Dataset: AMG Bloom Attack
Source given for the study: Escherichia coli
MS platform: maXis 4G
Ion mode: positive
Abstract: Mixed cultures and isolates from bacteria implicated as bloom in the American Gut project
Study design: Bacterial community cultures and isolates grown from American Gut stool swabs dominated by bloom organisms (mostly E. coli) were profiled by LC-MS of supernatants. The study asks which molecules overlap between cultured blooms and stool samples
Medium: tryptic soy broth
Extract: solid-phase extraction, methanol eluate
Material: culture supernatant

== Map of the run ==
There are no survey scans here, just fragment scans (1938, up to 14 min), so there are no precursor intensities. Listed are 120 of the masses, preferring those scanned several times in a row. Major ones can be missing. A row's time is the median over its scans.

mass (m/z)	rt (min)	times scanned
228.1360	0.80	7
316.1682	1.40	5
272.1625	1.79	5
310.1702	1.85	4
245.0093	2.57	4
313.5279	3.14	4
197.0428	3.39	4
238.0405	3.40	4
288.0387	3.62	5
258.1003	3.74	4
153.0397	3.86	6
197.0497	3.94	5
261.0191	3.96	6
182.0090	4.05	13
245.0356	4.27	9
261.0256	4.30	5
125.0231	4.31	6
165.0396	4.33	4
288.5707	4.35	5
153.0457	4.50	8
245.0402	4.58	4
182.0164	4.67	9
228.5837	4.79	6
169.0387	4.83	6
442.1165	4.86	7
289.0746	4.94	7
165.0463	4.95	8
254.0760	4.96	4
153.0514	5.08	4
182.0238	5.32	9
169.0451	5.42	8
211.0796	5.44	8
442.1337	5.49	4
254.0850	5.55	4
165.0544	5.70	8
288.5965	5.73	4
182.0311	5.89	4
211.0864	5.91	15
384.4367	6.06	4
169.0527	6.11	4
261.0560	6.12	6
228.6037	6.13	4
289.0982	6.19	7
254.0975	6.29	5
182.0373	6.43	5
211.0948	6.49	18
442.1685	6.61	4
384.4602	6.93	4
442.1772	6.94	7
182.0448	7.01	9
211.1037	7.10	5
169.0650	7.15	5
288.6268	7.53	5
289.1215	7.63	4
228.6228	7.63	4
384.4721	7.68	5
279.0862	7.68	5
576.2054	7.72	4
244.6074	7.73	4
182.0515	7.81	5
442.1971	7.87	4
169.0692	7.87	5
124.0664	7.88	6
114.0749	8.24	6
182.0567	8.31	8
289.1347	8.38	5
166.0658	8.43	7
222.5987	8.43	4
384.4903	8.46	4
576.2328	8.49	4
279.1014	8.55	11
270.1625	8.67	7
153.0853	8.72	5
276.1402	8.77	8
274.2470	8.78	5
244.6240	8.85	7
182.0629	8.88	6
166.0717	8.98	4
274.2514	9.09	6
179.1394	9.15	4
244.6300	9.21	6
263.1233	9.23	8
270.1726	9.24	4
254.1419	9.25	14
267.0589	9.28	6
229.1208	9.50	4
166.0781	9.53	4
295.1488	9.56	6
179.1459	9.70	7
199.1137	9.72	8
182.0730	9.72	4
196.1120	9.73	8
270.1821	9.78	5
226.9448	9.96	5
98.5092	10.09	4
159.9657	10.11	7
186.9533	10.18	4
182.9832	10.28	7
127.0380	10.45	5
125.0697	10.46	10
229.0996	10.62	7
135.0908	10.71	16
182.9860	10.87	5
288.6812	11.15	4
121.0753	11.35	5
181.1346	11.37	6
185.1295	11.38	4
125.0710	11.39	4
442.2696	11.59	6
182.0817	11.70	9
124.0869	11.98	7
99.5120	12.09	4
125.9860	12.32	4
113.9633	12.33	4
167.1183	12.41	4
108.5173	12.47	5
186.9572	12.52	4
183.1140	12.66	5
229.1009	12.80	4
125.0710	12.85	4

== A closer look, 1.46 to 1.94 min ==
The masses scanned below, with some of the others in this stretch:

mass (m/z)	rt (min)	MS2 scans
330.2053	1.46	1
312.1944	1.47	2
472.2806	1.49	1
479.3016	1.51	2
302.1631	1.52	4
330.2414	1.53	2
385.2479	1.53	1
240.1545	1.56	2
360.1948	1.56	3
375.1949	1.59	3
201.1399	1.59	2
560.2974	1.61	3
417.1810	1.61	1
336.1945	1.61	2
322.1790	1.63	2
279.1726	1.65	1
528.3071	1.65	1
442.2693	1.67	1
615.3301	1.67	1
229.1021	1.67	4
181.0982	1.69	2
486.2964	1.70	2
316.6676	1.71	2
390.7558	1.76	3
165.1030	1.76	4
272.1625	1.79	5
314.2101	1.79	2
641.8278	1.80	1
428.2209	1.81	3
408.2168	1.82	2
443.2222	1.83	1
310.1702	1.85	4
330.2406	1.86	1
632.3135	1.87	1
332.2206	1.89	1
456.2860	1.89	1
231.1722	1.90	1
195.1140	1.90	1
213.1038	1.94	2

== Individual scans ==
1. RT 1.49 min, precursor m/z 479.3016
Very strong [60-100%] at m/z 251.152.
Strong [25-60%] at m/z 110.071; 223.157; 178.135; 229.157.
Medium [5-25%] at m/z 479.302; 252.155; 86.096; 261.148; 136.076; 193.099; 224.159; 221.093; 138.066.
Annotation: Likely formula C23H38N6O5 ([M+H]+, ion C23H39N6O5+). A better scan would help confirm this.
Peaks: m/z 86.096 C5H12N+; m/z 110.071 C5H8N3+; m/z 136.076 C8H10NO+; m/z 138.066 C6H8N3O+; m/z 193.099 C15H13+; m/z 221.093 C11H13N2O3+; m/z 479.302 C23H39N6O5+ (precursor)

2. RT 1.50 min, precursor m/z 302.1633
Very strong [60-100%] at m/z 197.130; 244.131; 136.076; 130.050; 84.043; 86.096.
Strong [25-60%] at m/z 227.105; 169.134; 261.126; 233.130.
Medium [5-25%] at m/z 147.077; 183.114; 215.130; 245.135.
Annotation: By mass alone: 86.096 C5H12N+.

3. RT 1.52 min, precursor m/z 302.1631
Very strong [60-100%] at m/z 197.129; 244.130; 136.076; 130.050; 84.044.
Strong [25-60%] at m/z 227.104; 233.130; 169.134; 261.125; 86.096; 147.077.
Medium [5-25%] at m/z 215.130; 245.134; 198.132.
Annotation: By mass alone: 86.096 C5H12N+.

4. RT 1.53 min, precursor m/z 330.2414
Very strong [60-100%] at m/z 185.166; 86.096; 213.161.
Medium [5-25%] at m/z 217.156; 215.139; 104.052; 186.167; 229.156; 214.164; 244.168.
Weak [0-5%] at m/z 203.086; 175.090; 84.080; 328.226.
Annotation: Tentatively Ile-Val-Val, CCC(C)C(N)C(=O)NC(C(=O)NC(C(=O)O)C(C)C)C(C)C or a related isomer (C16H31N3O4, [M+H]+). Likely class: Polypeptides.
Peaks: m/z 86.096 C5H12N+; m/z 185.166 C10H21N2O+; m/z 213.161 C11H21N2O2+; m/z 215.139 C10H19N2O3+; m/z 229.156 C11H21N2O3+
Candidates for C16H31N3O4 [M+H]+, with the chance of each: 22% Ile-Val-Val, CCC(C)C(N)C(=O)NC(C(=O)NC(C(=O)O)C(C)C)C(C)C; 19% Leu-Val-Val, CC(C)CC(N)C(=O)NC(C(=O)NC(C(=O)O)C(C)C)C(C)C; 3% Val-Leu-Val, CC(C)CC(NC(=O)C(N)C(C)C)C(=O)NC(C(=O)O)C(C)C; 56% not listed

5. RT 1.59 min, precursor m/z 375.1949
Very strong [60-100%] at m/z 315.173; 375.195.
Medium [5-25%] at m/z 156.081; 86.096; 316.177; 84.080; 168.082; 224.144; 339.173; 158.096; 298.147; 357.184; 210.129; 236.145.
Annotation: Neutral losses: 2 H2O to 339.173, C2H4O2 to 315.173. Ranked ion formulas (unconfirmed): C17H31N2O5S+, score 0.72. The first would be C17H30N2O5S as [M+H]+. Under C17H31N2O5S+: peaks explained: 357.184 C17H29N2O4S+, 339.173 C17H27N2O3S+, 315.173 C15H27N2O3S+, 298.147 C15H24NO3S+, 236.145 C14H22NS+, 168.082 C12H10N+, 158.096 C11H12N+, 156.081 C11H10N+, 86.096 C5H12N+, 84.080 C5H10N+.

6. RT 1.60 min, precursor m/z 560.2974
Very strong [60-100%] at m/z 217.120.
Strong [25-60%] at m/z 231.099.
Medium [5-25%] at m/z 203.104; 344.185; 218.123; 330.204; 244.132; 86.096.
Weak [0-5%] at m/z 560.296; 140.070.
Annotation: Likely formula C24H41N5O10 ([M+H]+, ion C24H42N5O10+). Likely class: Polypeptides.
Peaks: m/z 86.096 C5H12N+; m/z 140.070 C7H10NO2+; m/z 244.132 C15H18NO2+; m/z 560.296 C24H42N5O10+ (precursor)
Candidates for C24H41N5O10 [M+H]+, with the chance of each: 12% CCC(C)C(NC(=O)C(CCC(=O)O)NC(=O)C(N)C(C)O)C(=O)N1CCCC1C(=O)NC(C(=O)O)C(C)O (in silico); 7% CC(C)CC(NC(=O)C(CCC(=O)O)NC(=O)C(N)C(C)O)C(=O)N1CCCC1C(=O)NC(C(=O)O)C(C)O (in silico); 81% not listed

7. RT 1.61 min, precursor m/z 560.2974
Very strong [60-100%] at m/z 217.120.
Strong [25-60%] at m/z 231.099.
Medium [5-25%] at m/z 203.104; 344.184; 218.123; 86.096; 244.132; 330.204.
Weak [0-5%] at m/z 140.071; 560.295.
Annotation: Likely formula C24H41N5O10 ([M+H]+, ion C24H42N5O10+). Likely class: Polypeptides.
Peaks: m/z 86.096 C5H12N+; m/z 140.071 C7H10NO2+; m/z 203.104 C8H15N2O4+; m/z 244.132 C15H18NO2+; m/z 344.184 C15H26N3O6+; m/z 560.295 C24H42N5O10+ (precursor)
Candidates for C24H41N5O10 [M+H]+, with the chance of each: 12% CCC(C)C(NC(=O)C(CCC(=O)O)NC(=O)C(N)C(C)O)C(=O)N1CCCC1C(=O)NC(C(=O)O)C(C)O (in silico); 7% CC(C)CC(NC(=O)C(CCC(=O)O)NC(=O)C(N)C(C)O)C(=O)N1CCCC1C(=O)NC(C(=O)O)C(C)O (in silico); 81% not listed

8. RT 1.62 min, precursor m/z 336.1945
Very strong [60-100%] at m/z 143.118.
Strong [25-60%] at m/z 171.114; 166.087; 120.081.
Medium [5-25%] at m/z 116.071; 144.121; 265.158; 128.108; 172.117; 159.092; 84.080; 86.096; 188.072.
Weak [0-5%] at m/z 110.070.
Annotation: Likely formula C17H25N3O4 ([M+H]+, ion C17H26N3O4+).
Peaks: m/z 84.080 C5H10N+; m/z 86.096 C5H12N+; m/z 110.070 C5H8N3+; m/z 116.071 C5H10NO2+; m/z 120.081 C8H10N+; m/z 128.108 C7H14NO+; m/z 143.118 C7H15N2O+; m/z 159.092 C10H11N2+; m/z 166.087 C9H12NO2+; m/z 171.114 C8H15N2O2+; m/z 188.072 C11H10NO2+
Candidates for C17H25N3O4 [M+H]+, with the chance of each: 20% Gly-Leu-Phe, CC(C)CC(NC(=O)CN)C(=O)NC(Cc1ccccc1)C(=O)O; 5% Leu-Gly-Phe, CC(C)CC(N)C(=O)NCC(=O)NC(Cc1ccccc1)C(=O)O; 4% Val-Ala-Phe, CC(NC(=O)C(N)C(C)C)C(=O)NC(Cc1ccccc1)C(=O)O; 71% not listed

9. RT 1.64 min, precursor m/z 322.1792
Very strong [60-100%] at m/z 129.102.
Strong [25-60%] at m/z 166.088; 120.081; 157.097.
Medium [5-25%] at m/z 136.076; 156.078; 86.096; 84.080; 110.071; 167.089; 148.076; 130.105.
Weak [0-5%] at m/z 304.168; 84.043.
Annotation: Likely formula C16H23N3O4 ([M+H]+, ion C16H24N3O4+).
Peaks: m/z 84.043 C4H6NO+; m/z 84.080 C5H10N+; m/z 86.096 C5H12N+; m/z 110.071 C5H8N3+; m/z 120.081 C8H10N+; m/z 129.102 C6H13N2O+; m/z 136.076 C8H10NO+; m/z 148.076 C9H10NO+; m/z 157.097 C7H13N2O2+; m/z 166.088 C9H12NO2+

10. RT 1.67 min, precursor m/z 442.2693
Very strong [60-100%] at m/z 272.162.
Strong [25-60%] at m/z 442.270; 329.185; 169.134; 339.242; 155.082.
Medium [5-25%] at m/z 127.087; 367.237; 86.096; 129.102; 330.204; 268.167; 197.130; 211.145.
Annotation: Tentatively CCC(C)C(N)C(=O)N1CCCC1C(=O)NCC(=O)NC(C(=O)NCC(=O)O)C(C)C or a related isomer (C20H35N5O6, [M+H]+).
Peaks: m/z 86.096 C5H12N+; m/z 127.087 C6H11N2O+; m/z 129.102 C6H13N2O+; m/z 155.082 C7H11N2O2+; m/z 169.134 C9H17N2O+; m/z 197.130 C10H17N2O2+; m/z 211.145 C11H19N2O2+; m/z 329.185 C19H25N2O3+; m/z 330.204 C15H28N3O5+; m/z 367.237 C18H31N4O4+

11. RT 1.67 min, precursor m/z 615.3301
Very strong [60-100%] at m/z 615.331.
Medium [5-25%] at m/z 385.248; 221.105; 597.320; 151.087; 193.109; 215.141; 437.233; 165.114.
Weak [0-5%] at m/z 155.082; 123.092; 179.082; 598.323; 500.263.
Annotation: Neutral losses: H2O to 597.320. By mass alone: 123.092 C7H11N2+. Ranked ion formulas (unconfirmed): C33H47N2O9+, score 0.12.

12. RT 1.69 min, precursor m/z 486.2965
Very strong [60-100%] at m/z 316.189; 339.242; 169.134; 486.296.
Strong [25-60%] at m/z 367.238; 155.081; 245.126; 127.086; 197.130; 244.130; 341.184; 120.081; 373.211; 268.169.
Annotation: Likely formula C22H39N5O7 ([M+H]+, ion C22H40N5O7+). Likely class: Polypeptides.
Peaks: m/z 120.081 C8H10N+; m/z 127.086 C6H11N2O+; m/z 155.081 C7H11N2O2+; m/z 169.134 C9H17N2O+; m/z 316.189 C19H26NO3+; m/z 373.211 C21H29N2O4+; m/z 486.296 C22H40N5O7+ (precursor)

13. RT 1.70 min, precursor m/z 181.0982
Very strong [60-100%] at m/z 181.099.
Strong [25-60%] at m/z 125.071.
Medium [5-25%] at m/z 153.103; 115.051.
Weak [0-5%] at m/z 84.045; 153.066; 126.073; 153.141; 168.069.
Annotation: The ion is C9H13N2O2+. May be an in-source fragment.
Peaks: m/z 84.045 C4H6NO+; m/z 115.051 C4H7N2O2+; m/z 125.071 C6H9N2O+; m/z 153.066 C7H9N2O2+; m/z 153.103 C8H13N2O+; m/z 181.099 C9H13N2O2+ (precursor)

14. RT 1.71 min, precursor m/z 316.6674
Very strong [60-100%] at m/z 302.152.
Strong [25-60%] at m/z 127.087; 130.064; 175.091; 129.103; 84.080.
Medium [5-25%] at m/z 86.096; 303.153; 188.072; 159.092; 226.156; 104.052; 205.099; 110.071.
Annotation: By mass alone: 86.096 C5H12N+, 84.080 C5H10N+.

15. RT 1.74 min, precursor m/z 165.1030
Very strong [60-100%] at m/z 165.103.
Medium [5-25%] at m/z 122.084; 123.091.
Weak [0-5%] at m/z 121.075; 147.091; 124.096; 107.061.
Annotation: Likely formula C9H12N2O ([M+H]+, ion C9H13N2O+).
Peaks: m/z 121.075 C7H9N2+; m/z 123.091 C7H11N2+; m/z 147.091 C9H11N2+; m/z 165.103 C9H13N2O+ (precursor)

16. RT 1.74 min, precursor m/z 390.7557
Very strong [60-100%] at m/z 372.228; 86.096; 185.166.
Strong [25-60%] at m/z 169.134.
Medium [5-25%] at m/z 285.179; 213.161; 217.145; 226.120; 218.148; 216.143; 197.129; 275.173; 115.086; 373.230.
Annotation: By mass alone: 115.086 C5H11N2O+, 86.096 C5H12N+.

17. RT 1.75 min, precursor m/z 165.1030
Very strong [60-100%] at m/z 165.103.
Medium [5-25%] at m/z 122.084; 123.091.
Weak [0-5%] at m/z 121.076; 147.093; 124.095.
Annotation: Likely formula C9H12N2O ([M+H]+, ion C9H13N2O+).
Peaks: m/z 121.076 C7H9N2+; m/z 123.091 C7H11N2+; m/z 147.093 C9H11N2+; m/z 165.103 C9H13N2O+ (precursor)

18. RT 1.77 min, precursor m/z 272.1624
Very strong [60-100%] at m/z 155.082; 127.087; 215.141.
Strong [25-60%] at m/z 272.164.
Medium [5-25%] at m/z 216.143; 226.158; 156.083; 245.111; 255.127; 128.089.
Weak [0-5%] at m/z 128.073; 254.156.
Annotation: Tentatively Gly-Pro-Val, CC(C)C(NC(=O)C1CCCN1C(=O)CN)C(=O)O or a related isomer (C12H21N3O4, [M+H]+).
Peaks: m/z 127.087 C6H11N2O+; m/z 155.082 C7H11N2O2+; m/z 215.141 C10H19N2O3+

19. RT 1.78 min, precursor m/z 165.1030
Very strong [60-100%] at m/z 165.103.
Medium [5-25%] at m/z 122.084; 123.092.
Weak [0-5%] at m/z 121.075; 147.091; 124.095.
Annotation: Likely formula C9H12N2O ([M+H]+, ion C9H13N2O+).
Peaks: m/z 121.075 C7H9N2+; m/z 123.092 C7H11N2+; m/z 147.091 C9H11N2+; m/z 165.103 C9H13N2O+ (precursor)

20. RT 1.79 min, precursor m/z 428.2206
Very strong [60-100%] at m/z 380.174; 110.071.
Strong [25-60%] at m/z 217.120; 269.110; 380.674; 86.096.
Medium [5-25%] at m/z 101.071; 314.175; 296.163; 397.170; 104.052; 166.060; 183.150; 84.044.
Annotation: By mass alone: 101.071 C4H9N2O+, 86.096 C5H12N+.

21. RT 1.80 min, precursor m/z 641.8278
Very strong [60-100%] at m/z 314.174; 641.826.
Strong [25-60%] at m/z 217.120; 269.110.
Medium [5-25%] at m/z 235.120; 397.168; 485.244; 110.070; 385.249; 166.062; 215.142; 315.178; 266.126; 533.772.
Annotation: Not annotated.

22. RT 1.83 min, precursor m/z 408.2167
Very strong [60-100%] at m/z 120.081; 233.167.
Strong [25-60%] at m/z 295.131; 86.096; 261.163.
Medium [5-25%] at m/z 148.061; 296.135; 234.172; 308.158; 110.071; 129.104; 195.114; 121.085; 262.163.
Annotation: Likely formula C20H29N3O6 ([M+H]+, ion C20H30N3O6+).
Peaks: m/z 86.096 C5H12N+; m/z 110.071 C5H8N3+; m/z 120.081 C8H10N+; m/z 148.061 C5H10NO4+; m/z 195.114 C10H15N2O2+; m/z 308.158 C15H22N3O4+
Candidates for C20H29N3O6 [M+H]+, with the chance of each: 28% Leu-Phe-Glu, CC(C)CC(N)C(=O)NC(Cc1ccccc1)C(=O)NC(CCC(=O)O)C(=O)O; 17% Ile-Phe-Glu, CCC(C)C(N)C(=O)NC(Cc1ccccc1)C(=O)NC(CCC(=O)O)C(=O)O; 55% not listed

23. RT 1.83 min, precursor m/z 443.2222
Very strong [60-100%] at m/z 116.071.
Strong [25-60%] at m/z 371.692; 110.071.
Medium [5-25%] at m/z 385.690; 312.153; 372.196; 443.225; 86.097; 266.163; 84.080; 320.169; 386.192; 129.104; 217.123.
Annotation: By mass alone: 129.104 C6H13N2O+, 116.071 C5H10NO2+, 86.097 C5H12N+, 84.080 C5H10N+.

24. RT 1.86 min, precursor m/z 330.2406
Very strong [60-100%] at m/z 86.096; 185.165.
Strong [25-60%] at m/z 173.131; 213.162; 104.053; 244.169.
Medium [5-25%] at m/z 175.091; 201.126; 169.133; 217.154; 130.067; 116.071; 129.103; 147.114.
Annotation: Best ion formula, uncertain: C16H32N3O4+.
Peaks: m/z 86.096 C5H12N+; m/z 116.071 C5H10NO2+; m/z 129.103 C6H13N2O+; m/z 147.114 C6H15N2O2+; m/z 169.133 C9H17N2O+; m/z 173.131 C13H17+; m/z 185.165 C10H21N2O+; m/z 201.126 C14H17O+; m/z 217.154 C10H21N2O3+
Candidates for C16H31N3O4 [M+H]+, with the chance of each: 19% Ile-Val-Val, CCC(C)C(N)C(=O)NC(C(=O)NC(C(=O)O)C(C)C)C(C)C; 13% Leu-Val-Val, CC(C)CC(N)C(=O)NC(C(=O)NC(C(=O)O)C(C)C)C(C)C; 9% Val-Ile-Val, CCC(C)C(NC(=O)C(N)C(C)C)C(=O)NC(C(=O)O)C(C)C; 59% not listed

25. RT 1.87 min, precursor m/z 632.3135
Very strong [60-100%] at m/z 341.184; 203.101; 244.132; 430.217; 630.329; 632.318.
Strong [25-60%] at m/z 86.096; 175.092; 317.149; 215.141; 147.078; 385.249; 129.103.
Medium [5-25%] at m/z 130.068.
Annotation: By mass alone: 86.096 C5H12N+.

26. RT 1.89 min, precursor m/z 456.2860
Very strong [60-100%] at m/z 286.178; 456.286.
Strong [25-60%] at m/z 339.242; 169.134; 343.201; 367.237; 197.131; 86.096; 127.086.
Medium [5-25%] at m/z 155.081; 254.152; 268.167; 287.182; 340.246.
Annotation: Ranked ion formulas (unconfirmed): C26H38N3O4+, score 0.75. The first would be C26H37N3O4 as [M+H]+. Under C26H38N3O4+: peaks explained: 367.237 C23H31N2O2+, 343.201 C20H27N2O3+, 339.242 C22H31N2O+, 197.131 C15H17+, 169.134 C9H17N2O+, 155.081 C7H11N2O2+, 127.086 C6H11N2O+, 86.096 C5H12N+.

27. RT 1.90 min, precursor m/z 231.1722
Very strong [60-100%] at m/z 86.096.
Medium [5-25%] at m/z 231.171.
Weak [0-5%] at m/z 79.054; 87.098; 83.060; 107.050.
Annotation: Tentatively H-Ile-Val-OH, CCC(C)C(N)C(=O)NC(C(=O)O)C(C)C or a related isomer (C11H22N2O3, [M+H]+).
Peaks: m/z 79.054 C6H7+; m/z 83.060 C4H7N2+; m/z 86.096 C5H12N+; m/z 231.171 C11H23N2O3+ (precursor)
Candidates for C11H22N2O3 [M+H]+, with the chance of each: 25% H-Ile-Val-OH, CCC(C)C(N)C(=O)NC(C(=O)O)C(C)C; 6% Leucylvaline, CC(C)CC(N)C(=O)NC(C(=O)O)C(C)C; 69% not listed

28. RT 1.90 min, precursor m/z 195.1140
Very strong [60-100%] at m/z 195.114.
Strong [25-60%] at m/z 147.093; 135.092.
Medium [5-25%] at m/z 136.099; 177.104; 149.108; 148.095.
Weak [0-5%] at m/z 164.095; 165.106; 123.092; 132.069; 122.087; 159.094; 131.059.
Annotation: Likely formula C10H14N2O2 ([M+H]+, ion C10H15N2O2+).
Peaks: m/z 123.092 C7H11N2+; m/z 135.092 C8H11N2+; m/z 147.093 C9H11N2+; m/z 149.108 C9H13N2+; m/z 195.114 C10H15N2O2+ (precursor)

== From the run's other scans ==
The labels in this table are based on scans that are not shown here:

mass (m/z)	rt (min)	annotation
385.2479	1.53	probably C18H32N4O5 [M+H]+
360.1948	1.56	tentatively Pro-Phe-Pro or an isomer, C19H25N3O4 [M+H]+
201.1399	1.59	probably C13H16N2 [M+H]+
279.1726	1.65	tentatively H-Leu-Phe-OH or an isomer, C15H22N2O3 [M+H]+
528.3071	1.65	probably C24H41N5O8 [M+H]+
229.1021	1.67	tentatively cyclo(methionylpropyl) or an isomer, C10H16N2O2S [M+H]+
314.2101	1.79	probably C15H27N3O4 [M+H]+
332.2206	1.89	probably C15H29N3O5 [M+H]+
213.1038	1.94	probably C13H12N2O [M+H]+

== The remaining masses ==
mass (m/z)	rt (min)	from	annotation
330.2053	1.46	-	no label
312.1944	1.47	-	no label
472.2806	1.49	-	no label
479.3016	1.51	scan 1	probably C23H38N6O5 [M+H]+
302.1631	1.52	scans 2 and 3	no label
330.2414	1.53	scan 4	tentatively Ile-Val-Val or an isomer, C16H31N3O4 [M+H]+
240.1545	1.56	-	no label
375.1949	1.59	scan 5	no label
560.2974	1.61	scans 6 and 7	probably C24H41N5O10 [M+H]+
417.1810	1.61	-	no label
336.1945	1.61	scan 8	probably C17H25N3O4 [M+H]+
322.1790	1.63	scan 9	probably C16H23N3O4 [M+H]+
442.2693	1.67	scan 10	tentatively CCC(C)C(N)C(=O)N1CCCC1C(=O)NCC(=O)NC(C(=O)NCC(=O)O)C(C)C or an isomer, C20H35N5O6 [M+H]+
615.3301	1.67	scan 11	no label
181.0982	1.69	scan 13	C9H13N2O2+
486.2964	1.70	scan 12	probably C22H39N5O7 [M+H]+
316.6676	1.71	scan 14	no label
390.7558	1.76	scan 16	no label
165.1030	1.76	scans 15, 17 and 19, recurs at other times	probably C9H12N2O [M+H]+ (perhaps background, or a peak's tail)
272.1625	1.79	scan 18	tentatively Gly-Pro-Val or an isomer, C12H21N3O4 [M+H]+
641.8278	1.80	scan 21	no label
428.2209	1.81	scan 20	no label
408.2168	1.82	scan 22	probably C20H29N3O6 [M+H]+
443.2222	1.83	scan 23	no label
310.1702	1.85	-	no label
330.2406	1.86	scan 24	tentatively C16H32N3O4+
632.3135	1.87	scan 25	no label
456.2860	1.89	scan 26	no label
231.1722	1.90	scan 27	tentatively H-Ile-Val-OH or an isomer, C11H22N2O3 [M+H]+
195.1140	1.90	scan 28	probably C10H14N2O2 [M+H]+